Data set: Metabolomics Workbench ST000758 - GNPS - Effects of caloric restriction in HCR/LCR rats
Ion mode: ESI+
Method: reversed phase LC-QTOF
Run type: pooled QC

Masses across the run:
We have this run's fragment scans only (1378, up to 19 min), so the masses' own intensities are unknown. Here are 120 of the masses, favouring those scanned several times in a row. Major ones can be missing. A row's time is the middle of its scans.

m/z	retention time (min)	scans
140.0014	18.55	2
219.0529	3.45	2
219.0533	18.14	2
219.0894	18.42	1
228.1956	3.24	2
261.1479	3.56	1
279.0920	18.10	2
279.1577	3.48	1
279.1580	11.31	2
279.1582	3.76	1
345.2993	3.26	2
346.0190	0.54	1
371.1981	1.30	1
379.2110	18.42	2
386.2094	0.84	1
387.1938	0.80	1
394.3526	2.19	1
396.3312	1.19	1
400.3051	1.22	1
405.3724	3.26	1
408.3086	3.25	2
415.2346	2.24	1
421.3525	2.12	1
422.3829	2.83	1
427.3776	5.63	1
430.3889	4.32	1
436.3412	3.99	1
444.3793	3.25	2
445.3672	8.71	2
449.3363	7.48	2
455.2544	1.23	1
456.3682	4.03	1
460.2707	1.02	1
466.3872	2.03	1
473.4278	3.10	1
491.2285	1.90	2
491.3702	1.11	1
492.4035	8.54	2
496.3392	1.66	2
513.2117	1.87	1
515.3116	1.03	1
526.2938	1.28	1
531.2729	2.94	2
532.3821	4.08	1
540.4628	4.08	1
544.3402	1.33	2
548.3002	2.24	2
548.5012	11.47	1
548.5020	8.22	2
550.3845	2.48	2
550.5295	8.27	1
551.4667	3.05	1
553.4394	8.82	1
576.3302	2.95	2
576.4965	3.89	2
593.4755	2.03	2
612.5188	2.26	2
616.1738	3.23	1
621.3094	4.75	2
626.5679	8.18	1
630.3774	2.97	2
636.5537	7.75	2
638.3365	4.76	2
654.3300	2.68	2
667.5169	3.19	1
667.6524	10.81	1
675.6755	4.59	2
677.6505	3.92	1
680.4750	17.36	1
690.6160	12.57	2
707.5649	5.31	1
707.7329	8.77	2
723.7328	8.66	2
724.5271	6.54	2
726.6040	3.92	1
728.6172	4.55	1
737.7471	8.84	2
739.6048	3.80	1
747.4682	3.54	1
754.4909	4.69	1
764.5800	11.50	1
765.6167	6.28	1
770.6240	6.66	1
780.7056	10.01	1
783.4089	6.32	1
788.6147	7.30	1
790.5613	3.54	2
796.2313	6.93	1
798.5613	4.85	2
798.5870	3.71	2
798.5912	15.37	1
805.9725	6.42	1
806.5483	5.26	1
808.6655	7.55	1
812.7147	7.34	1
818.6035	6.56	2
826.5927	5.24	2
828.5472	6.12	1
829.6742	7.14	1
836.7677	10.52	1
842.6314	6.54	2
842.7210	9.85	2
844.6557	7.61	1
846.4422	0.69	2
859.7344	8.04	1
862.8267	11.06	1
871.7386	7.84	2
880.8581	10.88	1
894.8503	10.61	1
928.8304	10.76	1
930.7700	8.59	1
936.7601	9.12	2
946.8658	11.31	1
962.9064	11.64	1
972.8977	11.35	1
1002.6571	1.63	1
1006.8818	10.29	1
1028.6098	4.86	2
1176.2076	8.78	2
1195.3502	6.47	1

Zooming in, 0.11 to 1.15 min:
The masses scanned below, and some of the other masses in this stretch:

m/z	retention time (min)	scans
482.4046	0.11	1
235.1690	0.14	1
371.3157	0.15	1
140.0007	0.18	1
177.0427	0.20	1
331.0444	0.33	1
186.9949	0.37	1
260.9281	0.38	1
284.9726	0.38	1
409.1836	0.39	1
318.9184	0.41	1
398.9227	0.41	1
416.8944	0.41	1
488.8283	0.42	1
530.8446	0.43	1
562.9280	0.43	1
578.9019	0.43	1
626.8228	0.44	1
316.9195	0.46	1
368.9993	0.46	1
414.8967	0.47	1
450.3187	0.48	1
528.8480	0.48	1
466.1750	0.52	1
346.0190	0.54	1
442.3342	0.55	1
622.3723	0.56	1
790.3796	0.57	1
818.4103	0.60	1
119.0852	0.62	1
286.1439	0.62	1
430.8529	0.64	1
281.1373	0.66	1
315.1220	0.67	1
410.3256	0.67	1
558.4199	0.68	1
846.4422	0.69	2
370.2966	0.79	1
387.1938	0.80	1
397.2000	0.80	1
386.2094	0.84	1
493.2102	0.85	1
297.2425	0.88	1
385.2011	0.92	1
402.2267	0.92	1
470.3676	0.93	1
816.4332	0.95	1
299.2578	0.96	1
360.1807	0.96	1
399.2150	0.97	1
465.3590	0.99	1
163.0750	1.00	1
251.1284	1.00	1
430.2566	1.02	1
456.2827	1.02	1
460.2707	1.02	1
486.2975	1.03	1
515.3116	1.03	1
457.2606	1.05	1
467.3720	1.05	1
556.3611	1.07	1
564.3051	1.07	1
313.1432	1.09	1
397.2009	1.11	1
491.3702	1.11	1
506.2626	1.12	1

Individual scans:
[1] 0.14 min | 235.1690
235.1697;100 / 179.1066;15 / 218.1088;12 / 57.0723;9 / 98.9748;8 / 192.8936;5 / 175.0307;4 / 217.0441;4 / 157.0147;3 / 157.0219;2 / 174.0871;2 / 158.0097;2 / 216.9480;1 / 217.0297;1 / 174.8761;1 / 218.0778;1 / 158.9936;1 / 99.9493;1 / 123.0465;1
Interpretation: Ion C15H23O2+, likely [M+H]+ of C15H22O2; structure open.

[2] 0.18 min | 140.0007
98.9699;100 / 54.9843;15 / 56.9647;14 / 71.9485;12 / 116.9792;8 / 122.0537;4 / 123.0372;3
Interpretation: Likely inorganic or metal-containing ion.

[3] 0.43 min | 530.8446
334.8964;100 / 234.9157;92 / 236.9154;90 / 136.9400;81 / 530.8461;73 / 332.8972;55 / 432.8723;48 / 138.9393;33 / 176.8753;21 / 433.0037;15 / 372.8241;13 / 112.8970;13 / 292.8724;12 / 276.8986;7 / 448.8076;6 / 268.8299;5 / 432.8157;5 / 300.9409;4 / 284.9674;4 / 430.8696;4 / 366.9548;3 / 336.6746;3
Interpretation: Likely inorganic or metal-containing ion.

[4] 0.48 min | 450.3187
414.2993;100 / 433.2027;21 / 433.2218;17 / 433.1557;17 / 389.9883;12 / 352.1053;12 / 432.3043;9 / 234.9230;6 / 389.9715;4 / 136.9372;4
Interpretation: Precursor loses 2 H2O to 414.2993. Ranked ion formulas (unconfirmed): C26H44NO5+, score 0.17.

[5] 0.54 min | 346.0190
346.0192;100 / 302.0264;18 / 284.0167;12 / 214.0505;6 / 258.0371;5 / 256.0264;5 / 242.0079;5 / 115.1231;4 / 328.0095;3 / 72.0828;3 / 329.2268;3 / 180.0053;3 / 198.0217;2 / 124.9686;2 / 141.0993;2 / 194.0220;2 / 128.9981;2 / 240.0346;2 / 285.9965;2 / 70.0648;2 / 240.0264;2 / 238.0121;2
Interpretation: Likely metal adduct ion.

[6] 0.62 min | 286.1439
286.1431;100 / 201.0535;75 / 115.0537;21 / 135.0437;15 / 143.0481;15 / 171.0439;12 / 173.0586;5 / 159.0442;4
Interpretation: Putatively Piperine (C17H19NO3, [M+H]+): O=C(C=CC=Cc1ccc2c(c1)OCO2)N1CCCCC1. Class: Alkaloids and derivatives.
Fragment ions: 286.1431 = C17H20NO3+ precursor; 201.0535 = C12H9O3+ (piece *C(=O)C=CC=Cc1ccc2c(c1)OCO2); 171.0439 = C11H7O2+; 159.0442 = C10H7O2+; 135.0437 = C8H7O2+; 115.0537 = C9H7+

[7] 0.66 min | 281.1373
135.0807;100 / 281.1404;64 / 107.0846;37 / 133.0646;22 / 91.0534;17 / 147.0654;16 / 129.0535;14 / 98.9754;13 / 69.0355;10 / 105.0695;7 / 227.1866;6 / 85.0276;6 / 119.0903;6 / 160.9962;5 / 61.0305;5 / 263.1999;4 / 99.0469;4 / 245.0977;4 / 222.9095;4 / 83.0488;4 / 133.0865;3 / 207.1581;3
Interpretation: Composition C15H21O5+; not identified further.
Fragment ions: 281.1404 = C15H21O5+ precursor; 147.0654 = C6H11O4+; 135.0807 = C9H11O+; 133.0646 = C9H9O+; 107.0846 = C8H11+; 105.0695 = C8H9+; 91.0534 = C7H7+; 85.0276 = C4H5O2+

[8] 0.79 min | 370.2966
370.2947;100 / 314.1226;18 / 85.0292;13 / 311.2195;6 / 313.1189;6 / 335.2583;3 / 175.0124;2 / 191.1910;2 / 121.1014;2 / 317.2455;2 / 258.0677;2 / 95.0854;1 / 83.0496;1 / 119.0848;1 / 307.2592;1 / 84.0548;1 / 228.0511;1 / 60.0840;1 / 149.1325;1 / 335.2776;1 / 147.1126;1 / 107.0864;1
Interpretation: [M+H]+ of CAR 14:1, C21H39NO4 (rule-based lipid annotation).
Fragment ions: 370.2947 = C21H40NO4+ precursor; 335.2583 = C21H35O3+ (loss of H2O + NH3); 149.1325 = C11H17+; 121.1014 = C9H13+; 119.0848 = C9H11+; 107.0864 = C8H11+; 95.0854 = C7H11+; 85.0292 = C4H5O2+; 83.0496 = C5H7O+

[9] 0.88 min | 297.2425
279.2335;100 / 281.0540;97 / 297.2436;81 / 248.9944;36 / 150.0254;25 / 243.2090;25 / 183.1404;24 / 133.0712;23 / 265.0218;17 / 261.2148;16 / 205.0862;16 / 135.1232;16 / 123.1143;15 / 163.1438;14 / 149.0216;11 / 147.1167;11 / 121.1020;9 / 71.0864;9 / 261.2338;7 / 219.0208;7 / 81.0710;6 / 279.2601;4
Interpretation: Composition C18H33O3+; not identified further. This scan alone may not settle the call. Some main peaks are unassigned, so the spectrum may be mixed.

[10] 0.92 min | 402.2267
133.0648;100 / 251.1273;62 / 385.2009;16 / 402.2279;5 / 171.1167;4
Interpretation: Tentative composition C23H32NO5+.
Fragment ions: 402.2279 = C23H32NO5+ precursor; 385.2009 = C23H29O5+ (loss of NH3); 251.1273 = C14H19O4+; 171.1167 = C13H15+; 133.0648 = C9H9O+

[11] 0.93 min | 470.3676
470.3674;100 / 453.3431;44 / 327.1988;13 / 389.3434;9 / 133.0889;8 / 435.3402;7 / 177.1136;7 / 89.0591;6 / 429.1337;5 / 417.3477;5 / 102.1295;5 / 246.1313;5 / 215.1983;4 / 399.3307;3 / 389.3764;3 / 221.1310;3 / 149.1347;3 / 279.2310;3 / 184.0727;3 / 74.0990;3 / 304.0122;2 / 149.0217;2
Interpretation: Tentative composition C23H52NO8+. This scan alone may not settle the call.
Chance of each structure for C23H48O8 [M+NH4]+: CCCCCCCCCOCCOCCOCCOCCOCCOCCOCCO, p=0.27; something else, p=0.73
Fragment ions: 470.3674 = C23H52NO8+ precursor; 453.3431 = C23H49O8+ (loss of NH3); 89.0591 = C4H9O2+

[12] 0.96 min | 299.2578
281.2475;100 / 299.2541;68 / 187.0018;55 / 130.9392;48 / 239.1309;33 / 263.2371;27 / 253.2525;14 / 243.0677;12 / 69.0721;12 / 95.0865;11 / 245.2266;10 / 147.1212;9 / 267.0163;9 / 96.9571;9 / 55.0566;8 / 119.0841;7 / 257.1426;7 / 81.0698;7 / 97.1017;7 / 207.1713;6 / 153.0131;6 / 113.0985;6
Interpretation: Precursor loses H2O to 281.2475, 2 H2O to 263.2371, CH2O2 to 253.2525, 3 H2O to 245.2266. Fragments with one fitting formula: 97.1017 C7H13+, 95.0865 C7H11+, 81.0698 C6H9+.

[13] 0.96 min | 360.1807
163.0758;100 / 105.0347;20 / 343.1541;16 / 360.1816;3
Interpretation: [M+NH4]+ of C20H22O5; a weak lead is Di(propylene glycol) dibenzoate, CC(COCC(C)OC(=O)c1ccccc1)OC(=O)c1ccccc1 or something close to it.
Chance of each structure for C20H22O5 [M+NH4]+: Di(propylene glycol) dibenzoate, CC(COCC(C)OC(=O)c1ccccc1)OC(=O)c1ccccc1, p=0.40; 3-(3-benzoyloxypropoxy)propyl benzoate, O=C(OCCCOCCCOC(=O)c1ccccc1)c1ccccc1, p=0.08; 2-(2-benzoyloxypropoxy)propyl benzoate, CC(COC(=O)c1ccccc1)OCC(C)OC(=O)c1ccccc1, p=0.04; 2-(1-benzoyloxypropan-2-yloxy)propyl benzoate, CC(COC(=O)c1ccccc1)OC(C)COC(=O)c1ccccc1, p=0.03; something else, p=0.45
Fragment ions: 360.1816 = C20H26NO5+ precursor; 343.1541 = C20H23O5+ (loss of NH3); 163.0758 = C10H11O2+

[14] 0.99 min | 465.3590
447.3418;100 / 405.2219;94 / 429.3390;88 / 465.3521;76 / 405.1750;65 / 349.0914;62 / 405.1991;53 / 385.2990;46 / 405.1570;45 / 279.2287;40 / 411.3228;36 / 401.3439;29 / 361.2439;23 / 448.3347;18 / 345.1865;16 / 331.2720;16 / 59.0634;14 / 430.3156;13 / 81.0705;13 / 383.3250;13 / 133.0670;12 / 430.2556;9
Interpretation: Precursor loses NH3 to 448.3347, 2 H2O to 429.3390, CH2O2 + H2O to 401.3439. Fragments with one fitting formula: 81.0705 C6H9+.

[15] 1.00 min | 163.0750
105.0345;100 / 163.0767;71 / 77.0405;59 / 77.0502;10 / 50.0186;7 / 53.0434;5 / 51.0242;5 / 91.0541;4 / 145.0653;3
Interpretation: Tentative composition C10H11O2+. May be an in-source fragment.
Fragment ions: 163.0767 = C10H11O2+ precursor; 105.0345 = C7H5O+ (loss of C3H6O); 91.0541 = C7H7+ (loss of C3H4O2)

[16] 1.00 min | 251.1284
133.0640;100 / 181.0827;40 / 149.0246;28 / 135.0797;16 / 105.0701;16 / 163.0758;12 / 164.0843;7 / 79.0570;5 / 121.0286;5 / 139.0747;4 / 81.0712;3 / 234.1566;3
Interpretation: Ion C14H19O4+, likely [M+H]+ of C14H18O4; structure open.
Chance of each structure for C14H18O4 [M+H]+: 2-methylpropanoyloxymethyl 4-ethylbenzoate, CCc1ccc(C(=O)OCOC(=O)C(C)C)cc1, p=0.16; something else, p=0.84
Fragment ions: 163.0758 = C10H11O2+ (loss of C4H8O2); 135.0797 = C9H11O+; 133.0640 = C9H9O+; 121.0286 = C7H5O2+; 105.0701 = C8H9+

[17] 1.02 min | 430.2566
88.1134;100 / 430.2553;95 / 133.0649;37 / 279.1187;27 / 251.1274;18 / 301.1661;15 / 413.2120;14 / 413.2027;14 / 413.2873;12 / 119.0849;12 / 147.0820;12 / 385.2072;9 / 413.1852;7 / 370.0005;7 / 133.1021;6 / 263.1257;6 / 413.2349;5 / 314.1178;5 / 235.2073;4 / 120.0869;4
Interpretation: Fragments with one fitting formula: 133.1021 C10H13+, 119.0849 C9H11+.

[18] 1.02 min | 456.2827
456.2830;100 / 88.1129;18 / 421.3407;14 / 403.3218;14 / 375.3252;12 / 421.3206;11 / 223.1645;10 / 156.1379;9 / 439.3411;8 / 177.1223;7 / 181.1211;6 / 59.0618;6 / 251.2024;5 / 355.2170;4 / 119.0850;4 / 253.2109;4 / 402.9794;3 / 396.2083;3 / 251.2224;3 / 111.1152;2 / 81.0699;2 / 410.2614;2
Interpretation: Fragments with one fitting formula: 119.0850 C9H11+, 88.1129 C5H14N+, 81.0699 C6H9+.

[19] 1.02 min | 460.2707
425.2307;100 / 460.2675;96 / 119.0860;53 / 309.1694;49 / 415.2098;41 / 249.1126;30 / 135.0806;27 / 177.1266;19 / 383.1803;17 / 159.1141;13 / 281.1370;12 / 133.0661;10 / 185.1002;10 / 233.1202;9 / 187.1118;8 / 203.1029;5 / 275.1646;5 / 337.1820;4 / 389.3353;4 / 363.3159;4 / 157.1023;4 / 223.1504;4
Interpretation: Ion C26H38NO6+, likely [M+NH4]+ of C26H34O6; structure open.
Fragment ions: 460.2675 = C26H38NO6+ precursor; 425.2307 = C26H33O5+ (loss of H2O + NH3); 415.2098 = C24H31O6+ (loss of C2H7N); 309.1694 = C17H25O5+; 281.1370 = C15H21O5+; 275.1646 = C17H23O3+; 249.1126 = C14H17O4+; 187.1118 = C13H15O+; 177.1266 = C12H17O+; 135.0806 = C9H11O+; 119.0860 = C9H11+

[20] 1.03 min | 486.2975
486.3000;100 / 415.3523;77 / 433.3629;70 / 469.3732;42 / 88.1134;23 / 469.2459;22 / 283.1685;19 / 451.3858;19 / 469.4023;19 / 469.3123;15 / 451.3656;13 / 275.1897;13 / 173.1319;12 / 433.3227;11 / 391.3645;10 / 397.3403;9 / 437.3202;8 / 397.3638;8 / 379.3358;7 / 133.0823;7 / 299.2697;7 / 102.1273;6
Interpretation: Fragments with one fitting formula: 173.1319 C13H17+, 102.1273 C6H16N+.

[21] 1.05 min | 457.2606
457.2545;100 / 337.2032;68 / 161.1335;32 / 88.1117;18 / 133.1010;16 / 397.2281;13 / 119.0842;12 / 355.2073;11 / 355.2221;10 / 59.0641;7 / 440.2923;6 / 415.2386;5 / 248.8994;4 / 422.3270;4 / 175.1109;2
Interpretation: Fragments with one fitting formula: 161.1335 C12H17+, 133.1010 C10H13+, 88.1117 C5H14N+.

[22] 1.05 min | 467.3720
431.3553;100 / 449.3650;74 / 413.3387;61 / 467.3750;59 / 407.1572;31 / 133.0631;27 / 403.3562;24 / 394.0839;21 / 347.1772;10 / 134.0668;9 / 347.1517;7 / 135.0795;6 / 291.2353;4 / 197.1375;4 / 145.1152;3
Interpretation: Tentative composition C28H51O5+. This scan alone may not settle the call.

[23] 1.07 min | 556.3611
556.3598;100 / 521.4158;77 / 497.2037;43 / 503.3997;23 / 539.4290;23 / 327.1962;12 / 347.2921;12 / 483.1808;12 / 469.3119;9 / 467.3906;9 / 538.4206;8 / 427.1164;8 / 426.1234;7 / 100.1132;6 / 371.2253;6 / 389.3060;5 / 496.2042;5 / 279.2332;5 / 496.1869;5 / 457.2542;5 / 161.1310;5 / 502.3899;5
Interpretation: Tentative composition C33H50NO6+. The call may need more than this one scan.

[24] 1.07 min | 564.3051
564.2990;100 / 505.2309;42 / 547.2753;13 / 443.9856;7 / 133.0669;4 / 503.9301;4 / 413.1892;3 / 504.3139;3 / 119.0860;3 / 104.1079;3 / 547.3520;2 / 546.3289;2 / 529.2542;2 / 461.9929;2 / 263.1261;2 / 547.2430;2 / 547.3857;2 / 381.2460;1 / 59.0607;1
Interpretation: Precursor loses C3H9N to 505.2309. Fragments with one fitting formula: 119.0860 C9H11+, 104.1079 C5H14NO+.

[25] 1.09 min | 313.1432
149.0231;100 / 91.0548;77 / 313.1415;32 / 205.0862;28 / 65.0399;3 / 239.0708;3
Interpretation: Likely Benzyl butyl phthalate, CCCCOC(=O)c1ccccc1C(=O)OCc1ccccc1 or a close isomer (C19H20O4, [M+H]+). Likely class: Benzene and substituted derivatives.
Chance of each structure for C19H20O4 [M+H]+: Benzyl butyl phthalate, CCCCOC(=O)c1ccccc1C(=O)OCc1ccccc1, p=0.45; something else, p=0.55
Fragment ions: 313.1415 = C19H21O4+ precursor; 205.0862 = C12H13O3+; 149.0231 = C8H5O3+; 91.0548 = C7H7+

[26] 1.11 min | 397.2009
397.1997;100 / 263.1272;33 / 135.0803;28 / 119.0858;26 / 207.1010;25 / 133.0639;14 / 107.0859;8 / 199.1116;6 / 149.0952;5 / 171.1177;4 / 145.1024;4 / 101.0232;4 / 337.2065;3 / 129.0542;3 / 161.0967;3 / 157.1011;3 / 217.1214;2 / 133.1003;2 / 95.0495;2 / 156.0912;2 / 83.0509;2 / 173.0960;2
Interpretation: Tentative composition C24H29O5+.
Chance of each structure for C24H30O6 [M+H-H2O]+: Dimethyldibenzylidene sorbitol, Cc1ccc(C2OC3COC(c4ccc(C)c(C)c4)OC3C(C(O)CO)O2)cc1C, p=0.10; Cc1cc(C)cc(C2OC3COC(c4cc(C)cc(C)c4)OC3C(C(O)CO)O2)c1, p=0.03; something else, p=0.87
Fragment ions: 397.1997 = C24H29O5+ precursor; 263.1272 = C15H19O4+; 217.1214 = C14H17O2+; 207.1010 = C12H15O3+; 199.1116 = C14H15O+; 173.0960 = C12H13O+; 171.1177 = C13H15+; 161.0967 = C11H13O+; 157.1011 = C12H13+; 149.0952 = C10H13O+; 135.0803 = C9H11O+; 133.1003 = C10H13+; 133.0639 = C9H9O+; 129.0542 = C6H9O3+; 119.0858 = C9H11+; 107.0859 = C8H11+; 101.0232 = C4H5O3+; 95.0495 = C6H7O+

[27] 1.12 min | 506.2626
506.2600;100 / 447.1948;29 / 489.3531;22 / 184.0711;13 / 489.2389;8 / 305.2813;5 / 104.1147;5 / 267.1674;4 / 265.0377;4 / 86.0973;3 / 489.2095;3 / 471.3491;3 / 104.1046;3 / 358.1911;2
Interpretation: Precursor loses NH3 to 489.2389. Fragments with one fitting formula: 86.0973 C5H12N+.

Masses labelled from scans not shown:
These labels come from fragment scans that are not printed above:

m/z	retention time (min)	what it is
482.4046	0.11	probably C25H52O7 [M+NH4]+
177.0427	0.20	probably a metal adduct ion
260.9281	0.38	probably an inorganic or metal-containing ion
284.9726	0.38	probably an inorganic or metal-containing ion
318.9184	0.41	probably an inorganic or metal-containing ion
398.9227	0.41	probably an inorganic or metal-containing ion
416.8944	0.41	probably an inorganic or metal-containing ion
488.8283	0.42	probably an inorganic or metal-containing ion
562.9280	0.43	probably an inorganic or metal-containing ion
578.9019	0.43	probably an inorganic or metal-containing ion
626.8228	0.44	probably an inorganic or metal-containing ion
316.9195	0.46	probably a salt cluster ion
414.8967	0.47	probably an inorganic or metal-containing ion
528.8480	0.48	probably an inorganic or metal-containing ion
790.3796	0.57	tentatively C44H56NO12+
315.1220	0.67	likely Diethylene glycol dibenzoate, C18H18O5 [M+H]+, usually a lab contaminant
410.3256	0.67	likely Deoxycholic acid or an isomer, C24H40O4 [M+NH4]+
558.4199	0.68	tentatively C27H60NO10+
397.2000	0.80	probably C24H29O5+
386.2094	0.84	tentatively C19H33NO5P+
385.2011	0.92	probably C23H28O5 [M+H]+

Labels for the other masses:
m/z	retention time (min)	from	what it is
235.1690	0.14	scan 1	probably C15H22O2 [M+H]+
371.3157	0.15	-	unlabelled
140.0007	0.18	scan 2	probably an inorganic or metal-containing ion
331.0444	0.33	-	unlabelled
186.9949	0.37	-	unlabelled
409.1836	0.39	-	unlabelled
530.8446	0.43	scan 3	probably an inorganic or metal-containing ion
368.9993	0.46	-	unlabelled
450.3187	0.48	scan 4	unlabelled
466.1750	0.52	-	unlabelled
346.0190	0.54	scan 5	probably a metal adduct ion
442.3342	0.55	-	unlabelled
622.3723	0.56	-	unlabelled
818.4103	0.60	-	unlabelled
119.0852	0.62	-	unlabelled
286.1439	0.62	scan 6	putatively Piperine, C17H19NO3 [M+H]+
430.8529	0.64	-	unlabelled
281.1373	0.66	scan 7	C15H21O5+
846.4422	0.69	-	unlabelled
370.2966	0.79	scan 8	CAR 14:1, C21H39NO4 [M+H]+
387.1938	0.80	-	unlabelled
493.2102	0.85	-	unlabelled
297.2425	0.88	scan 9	probably C18H33O3+ (the spectrum may be mixed)
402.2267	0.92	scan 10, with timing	probably [M+NH4]+ of the molecule that gives 385.2011 (C23H28O5)
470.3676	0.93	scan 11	tentatively C23H52NO8+
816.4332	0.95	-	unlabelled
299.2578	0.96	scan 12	unlabelled
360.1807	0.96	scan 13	tentatively Di(propylene glycol) dibenzoate or an isomer, C20H22O5 [M+NH4]+, usually a lab contaminant
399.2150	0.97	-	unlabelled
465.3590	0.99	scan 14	unlabelled
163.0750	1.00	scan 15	tentatively C10H11O2+
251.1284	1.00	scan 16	probably C14H18O4 [M+H]+
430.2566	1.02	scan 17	unlabelled
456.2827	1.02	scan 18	unlabelled
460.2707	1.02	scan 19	probably C26H34O6 [M+NH4]+
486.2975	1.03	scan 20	unlabelled
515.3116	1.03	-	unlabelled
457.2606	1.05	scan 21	unlabelled
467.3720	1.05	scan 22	tentatively C28H51O5+
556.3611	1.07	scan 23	tentatively C33H50NO6+
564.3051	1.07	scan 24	unlabelled
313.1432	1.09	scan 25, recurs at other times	likely Benzyl butyl phthalate or an isomer, C19H20O4 [M+H]+, usually a lab contaminant (perhaps background, or a peak's tail)
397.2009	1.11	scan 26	tentatively C24H29O5+
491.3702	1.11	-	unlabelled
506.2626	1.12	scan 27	unlabelled

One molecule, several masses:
- At 0.92 min, 2 masses probably come from one molecule, C23H28O5: 385.2011 [M+H]+ and 402.2267 [M+NH4]+.